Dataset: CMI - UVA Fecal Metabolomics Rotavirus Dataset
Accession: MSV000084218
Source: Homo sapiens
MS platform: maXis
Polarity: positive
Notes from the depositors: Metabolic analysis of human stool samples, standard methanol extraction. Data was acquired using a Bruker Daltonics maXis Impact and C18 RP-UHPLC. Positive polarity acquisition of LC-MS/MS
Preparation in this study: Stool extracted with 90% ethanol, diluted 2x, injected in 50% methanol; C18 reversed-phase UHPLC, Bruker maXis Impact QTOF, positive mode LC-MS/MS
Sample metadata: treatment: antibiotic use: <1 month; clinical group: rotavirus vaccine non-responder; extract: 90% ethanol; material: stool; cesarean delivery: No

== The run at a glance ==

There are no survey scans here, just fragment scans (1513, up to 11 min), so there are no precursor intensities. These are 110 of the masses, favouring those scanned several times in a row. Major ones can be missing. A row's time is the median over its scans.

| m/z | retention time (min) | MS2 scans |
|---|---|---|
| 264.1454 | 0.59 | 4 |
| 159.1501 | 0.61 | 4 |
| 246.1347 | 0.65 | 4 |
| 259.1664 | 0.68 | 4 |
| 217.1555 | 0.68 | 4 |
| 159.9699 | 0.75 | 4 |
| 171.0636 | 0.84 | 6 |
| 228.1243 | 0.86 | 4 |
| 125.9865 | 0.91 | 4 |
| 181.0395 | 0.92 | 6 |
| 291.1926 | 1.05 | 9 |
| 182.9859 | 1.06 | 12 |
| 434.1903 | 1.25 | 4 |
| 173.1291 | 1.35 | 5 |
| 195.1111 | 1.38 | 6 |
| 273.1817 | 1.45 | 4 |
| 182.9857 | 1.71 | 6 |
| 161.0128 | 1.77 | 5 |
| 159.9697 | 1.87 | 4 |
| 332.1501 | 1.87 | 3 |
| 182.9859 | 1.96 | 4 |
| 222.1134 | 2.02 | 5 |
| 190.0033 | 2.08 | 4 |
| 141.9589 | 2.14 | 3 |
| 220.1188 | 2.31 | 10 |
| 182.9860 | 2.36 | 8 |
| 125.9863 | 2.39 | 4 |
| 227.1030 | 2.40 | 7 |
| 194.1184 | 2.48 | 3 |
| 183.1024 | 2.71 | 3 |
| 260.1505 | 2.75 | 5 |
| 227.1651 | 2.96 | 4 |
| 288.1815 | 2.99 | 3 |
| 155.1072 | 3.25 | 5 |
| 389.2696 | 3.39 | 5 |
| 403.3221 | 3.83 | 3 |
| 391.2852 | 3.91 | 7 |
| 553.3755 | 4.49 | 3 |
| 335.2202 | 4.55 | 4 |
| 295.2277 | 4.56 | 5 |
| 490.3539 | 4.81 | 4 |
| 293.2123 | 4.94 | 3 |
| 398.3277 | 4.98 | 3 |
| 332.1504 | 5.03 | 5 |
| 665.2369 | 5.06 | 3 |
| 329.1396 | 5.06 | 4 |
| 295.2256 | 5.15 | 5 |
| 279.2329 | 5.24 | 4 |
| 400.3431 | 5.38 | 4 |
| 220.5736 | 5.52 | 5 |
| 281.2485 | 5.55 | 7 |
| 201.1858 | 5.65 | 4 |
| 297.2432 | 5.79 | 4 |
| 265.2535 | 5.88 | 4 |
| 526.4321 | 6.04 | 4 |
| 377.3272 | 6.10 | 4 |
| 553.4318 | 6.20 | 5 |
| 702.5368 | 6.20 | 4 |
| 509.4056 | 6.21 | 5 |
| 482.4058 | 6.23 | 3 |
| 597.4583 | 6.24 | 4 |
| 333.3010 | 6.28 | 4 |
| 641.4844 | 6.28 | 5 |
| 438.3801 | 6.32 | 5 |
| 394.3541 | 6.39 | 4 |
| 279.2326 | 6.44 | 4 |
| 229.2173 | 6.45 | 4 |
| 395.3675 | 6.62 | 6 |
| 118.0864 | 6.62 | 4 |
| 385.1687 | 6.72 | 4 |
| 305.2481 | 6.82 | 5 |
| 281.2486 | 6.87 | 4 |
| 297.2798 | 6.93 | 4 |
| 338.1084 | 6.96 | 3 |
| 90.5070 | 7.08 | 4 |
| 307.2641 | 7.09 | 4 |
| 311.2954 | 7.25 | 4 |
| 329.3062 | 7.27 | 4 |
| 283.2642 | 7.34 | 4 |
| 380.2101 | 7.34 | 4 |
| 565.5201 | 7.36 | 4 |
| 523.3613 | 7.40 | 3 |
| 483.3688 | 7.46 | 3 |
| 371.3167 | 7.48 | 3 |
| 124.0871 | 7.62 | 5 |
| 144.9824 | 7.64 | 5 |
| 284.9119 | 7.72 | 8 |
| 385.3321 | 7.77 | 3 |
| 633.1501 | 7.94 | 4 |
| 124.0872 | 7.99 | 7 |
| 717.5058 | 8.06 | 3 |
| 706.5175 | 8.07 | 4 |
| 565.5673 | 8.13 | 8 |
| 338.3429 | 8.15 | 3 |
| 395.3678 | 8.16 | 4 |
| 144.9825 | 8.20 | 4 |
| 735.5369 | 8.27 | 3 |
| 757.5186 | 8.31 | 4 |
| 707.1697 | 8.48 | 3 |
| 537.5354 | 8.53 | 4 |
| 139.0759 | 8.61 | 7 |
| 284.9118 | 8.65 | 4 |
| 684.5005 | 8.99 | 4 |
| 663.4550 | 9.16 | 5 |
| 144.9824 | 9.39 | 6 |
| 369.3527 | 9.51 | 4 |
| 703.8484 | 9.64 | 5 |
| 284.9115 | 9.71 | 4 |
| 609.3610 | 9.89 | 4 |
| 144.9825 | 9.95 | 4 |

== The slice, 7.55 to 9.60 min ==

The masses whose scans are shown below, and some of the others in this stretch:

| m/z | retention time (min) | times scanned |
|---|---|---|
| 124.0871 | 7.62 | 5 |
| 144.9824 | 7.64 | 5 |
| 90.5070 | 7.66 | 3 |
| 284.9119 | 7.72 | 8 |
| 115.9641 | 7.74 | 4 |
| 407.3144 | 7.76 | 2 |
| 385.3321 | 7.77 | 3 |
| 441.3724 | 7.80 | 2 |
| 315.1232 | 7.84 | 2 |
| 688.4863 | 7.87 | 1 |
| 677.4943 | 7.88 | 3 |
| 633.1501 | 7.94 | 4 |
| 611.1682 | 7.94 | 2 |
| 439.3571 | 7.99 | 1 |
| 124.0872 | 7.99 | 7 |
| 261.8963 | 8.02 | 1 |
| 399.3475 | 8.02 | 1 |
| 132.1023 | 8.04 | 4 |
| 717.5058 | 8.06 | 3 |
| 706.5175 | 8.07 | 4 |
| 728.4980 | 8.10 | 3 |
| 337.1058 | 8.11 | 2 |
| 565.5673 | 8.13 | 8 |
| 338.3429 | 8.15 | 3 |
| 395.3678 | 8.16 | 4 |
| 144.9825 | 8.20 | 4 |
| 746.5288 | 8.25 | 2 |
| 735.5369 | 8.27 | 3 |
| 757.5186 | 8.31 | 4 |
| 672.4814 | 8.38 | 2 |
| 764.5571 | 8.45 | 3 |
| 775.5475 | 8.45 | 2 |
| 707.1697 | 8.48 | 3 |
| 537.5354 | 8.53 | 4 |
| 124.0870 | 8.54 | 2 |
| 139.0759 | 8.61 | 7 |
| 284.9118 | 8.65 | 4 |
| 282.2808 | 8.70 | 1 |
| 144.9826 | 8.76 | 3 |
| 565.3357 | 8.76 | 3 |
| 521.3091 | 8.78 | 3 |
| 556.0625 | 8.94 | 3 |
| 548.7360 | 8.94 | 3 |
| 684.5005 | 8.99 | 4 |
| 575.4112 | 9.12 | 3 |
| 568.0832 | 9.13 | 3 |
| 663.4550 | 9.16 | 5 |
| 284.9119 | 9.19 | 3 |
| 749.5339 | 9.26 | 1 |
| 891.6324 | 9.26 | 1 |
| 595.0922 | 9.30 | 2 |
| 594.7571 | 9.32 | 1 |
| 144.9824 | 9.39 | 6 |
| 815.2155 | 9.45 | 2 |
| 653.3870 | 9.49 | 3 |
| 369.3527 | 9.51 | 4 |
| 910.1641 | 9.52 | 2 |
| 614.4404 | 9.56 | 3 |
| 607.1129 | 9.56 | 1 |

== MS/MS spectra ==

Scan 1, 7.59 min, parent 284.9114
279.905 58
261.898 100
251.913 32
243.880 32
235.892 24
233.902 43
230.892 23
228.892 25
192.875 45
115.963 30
Reads as inorganic or metal-containing ion.

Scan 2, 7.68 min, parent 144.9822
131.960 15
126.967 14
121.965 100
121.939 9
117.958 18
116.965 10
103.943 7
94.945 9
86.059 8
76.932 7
Reads as inorganic or metal-containing ion.

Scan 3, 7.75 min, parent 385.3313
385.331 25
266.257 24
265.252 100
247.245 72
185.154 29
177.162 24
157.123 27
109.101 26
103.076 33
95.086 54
Composition C23H45O4+; not identified further. This scan alone may not settle the call.

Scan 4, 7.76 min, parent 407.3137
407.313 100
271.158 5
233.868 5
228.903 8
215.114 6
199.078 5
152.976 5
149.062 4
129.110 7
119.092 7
Composition C23H44NaO4+; not identified further. This ion alone may not settle the call.

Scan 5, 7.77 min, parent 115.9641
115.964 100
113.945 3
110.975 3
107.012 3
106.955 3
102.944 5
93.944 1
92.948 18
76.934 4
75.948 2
Reads as inorganic or metal-containing ion. This scan alone may not settle the call.

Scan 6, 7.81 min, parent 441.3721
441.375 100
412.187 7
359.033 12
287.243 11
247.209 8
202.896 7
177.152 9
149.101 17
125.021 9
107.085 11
Best ion formula, uncertain: C30H49O2+. This scan alone may not settle the call.

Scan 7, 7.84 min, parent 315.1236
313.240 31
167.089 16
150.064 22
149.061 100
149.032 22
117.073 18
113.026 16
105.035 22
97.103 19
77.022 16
Ion C18H19O5+, likely [M+H]+ of C18H18O5; structure open. Much of the strong signal is not assigned to this ion.

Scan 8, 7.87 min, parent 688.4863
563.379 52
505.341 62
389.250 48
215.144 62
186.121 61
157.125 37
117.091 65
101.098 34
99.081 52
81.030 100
Small ions: 117.091 C6H13O2+, 99.081 C6H11O+.

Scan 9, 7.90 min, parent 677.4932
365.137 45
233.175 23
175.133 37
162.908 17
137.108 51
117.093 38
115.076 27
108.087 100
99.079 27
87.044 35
Small ions: 137.108 C8H13N2+, 115.076 C6H11O2+.

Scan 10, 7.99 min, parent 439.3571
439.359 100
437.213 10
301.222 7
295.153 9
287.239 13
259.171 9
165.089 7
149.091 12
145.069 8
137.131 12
Best ion formula, uncertain: C30H47O2+. This scan alone may not settle the call.

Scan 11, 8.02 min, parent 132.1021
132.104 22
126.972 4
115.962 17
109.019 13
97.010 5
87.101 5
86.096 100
[M+H]+ of C6H13NO2; a weak lead is Leucine, CC(C)CC(N)C(=O)O or something close to it. Class: Carboxylic acids and derivatives. This scan alone may not settle the call.
Assigned peaks: 86.096 C5H12N+

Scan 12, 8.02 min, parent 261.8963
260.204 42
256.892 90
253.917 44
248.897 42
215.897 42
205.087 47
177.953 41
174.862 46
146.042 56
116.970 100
Reads as inorganic or metal-containing ion.

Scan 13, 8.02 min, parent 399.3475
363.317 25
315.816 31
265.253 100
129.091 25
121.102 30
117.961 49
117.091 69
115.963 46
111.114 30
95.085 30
Best ion formula, uncertain: C24H47O4+. Much of the strong signal is not assigned to this ion.

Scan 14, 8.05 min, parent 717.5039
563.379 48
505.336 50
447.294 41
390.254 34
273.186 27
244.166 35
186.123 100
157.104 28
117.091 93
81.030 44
Small ions: 117.091 C6H13O2+.

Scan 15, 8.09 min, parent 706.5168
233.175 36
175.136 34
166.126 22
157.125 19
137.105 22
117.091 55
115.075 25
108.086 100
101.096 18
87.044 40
Small ions: 101.096 C6H13O+, 87.044 C4H7O2+.

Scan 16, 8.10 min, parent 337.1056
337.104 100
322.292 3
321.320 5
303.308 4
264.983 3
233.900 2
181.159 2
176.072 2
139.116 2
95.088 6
Best ion formula, uncertain: C18H18NaO5+.

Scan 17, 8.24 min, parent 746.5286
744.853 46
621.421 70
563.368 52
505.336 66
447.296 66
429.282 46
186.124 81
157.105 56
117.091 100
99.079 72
Small ions: 117.091 C6H13O2+.

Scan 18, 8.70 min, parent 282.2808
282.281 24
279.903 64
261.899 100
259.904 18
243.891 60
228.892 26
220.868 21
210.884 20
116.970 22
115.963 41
No confident match or formula.

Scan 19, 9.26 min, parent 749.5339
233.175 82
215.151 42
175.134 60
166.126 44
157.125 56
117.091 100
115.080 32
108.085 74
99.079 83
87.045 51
Small ions: 117.091 C6H13O2+.

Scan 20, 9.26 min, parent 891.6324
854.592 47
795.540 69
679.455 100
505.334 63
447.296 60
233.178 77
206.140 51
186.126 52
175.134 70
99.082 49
No confident match or formula.

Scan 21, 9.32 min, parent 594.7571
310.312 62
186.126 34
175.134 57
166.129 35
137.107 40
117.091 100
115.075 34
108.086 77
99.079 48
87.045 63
Small ions: 117.091 C6H13O2+, 115.075 C6H11O2+, 87.045 C4H7O2+.

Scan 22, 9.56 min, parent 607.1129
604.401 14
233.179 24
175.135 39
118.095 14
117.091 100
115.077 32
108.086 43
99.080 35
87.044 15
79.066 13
Small ions: 117.091 C6H13O2+, 87.044 C4H7O2+.

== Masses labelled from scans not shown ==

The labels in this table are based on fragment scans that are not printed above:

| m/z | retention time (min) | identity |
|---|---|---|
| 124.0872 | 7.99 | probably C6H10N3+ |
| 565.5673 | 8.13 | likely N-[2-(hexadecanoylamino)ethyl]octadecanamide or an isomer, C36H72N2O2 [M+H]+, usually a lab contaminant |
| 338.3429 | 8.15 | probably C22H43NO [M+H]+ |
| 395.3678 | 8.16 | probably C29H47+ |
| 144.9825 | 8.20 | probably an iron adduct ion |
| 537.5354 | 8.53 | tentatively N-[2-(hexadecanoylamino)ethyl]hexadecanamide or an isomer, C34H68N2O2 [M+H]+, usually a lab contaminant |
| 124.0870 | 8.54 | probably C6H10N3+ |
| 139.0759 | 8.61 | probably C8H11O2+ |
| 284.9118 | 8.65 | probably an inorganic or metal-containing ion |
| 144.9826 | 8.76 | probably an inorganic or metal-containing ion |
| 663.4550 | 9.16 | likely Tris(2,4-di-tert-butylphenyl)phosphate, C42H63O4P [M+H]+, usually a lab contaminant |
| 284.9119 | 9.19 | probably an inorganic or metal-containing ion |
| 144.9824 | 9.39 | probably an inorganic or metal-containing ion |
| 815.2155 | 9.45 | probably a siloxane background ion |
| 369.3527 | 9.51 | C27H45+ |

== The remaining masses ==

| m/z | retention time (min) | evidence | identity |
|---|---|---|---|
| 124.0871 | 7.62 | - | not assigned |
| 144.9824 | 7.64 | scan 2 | probably an inorganic or metal-containing ion |
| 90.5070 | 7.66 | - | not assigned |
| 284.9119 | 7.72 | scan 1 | probably an inorganic or metal-containing ion |
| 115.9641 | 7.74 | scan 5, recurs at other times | probably an inorganic or metal-containing ion (perhaps background, or a peak's tail) |
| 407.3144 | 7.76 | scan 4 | probably C23H44NaO4+ |
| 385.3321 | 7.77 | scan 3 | probably C23H45O4+ |
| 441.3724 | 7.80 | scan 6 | tentatively C30H49O2+ |
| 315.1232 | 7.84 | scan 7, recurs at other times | probably C18H18O5 [M+H]+ (the spectrum may be mixed) (perhaps background, or a peak's tail) |
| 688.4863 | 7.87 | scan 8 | not assigned |
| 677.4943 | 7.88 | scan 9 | not assigned |
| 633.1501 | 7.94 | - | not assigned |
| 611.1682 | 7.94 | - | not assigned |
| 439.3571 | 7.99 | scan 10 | tentatively C30H47O2+ |
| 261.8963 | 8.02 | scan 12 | probably an inorganic or metal-containing ion |
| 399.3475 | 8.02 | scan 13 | tentatively C24H47O4+ (the spectrum may be mixed) |
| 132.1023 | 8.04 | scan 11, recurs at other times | tentatively Leucine or an isomer, C6H13NO2 [M+H]+ (perhaps background, or a peak's tail) |
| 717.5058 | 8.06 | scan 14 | not assigned |
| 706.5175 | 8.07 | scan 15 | not assigned |
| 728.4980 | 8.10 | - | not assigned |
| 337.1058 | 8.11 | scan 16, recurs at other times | tentatively C18H18NaO5+ (perhaps background, or a peak's tail) |
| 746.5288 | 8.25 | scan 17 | not assigned |
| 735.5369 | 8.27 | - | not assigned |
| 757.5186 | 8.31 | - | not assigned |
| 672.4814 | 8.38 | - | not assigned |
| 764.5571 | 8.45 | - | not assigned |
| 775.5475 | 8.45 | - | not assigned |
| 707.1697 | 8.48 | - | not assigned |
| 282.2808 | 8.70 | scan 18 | not assigned |
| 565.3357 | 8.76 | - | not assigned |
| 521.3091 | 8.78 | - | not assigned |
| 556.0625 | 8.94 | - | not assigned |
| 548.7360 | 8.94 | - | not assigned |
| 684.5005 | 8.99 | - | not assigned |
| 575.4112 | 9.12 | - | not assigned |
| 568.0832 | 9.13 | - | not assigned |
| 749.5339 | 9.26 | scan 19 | not assigned |
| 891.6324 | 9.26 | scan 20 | not assigned |
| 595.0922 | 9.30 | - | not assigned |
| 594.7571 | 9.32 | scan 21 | not assigned |
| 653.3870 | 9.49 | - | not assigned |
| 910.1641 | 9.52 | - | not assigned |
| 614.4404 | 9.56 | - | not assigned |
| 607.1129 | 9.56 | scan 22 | not assigned |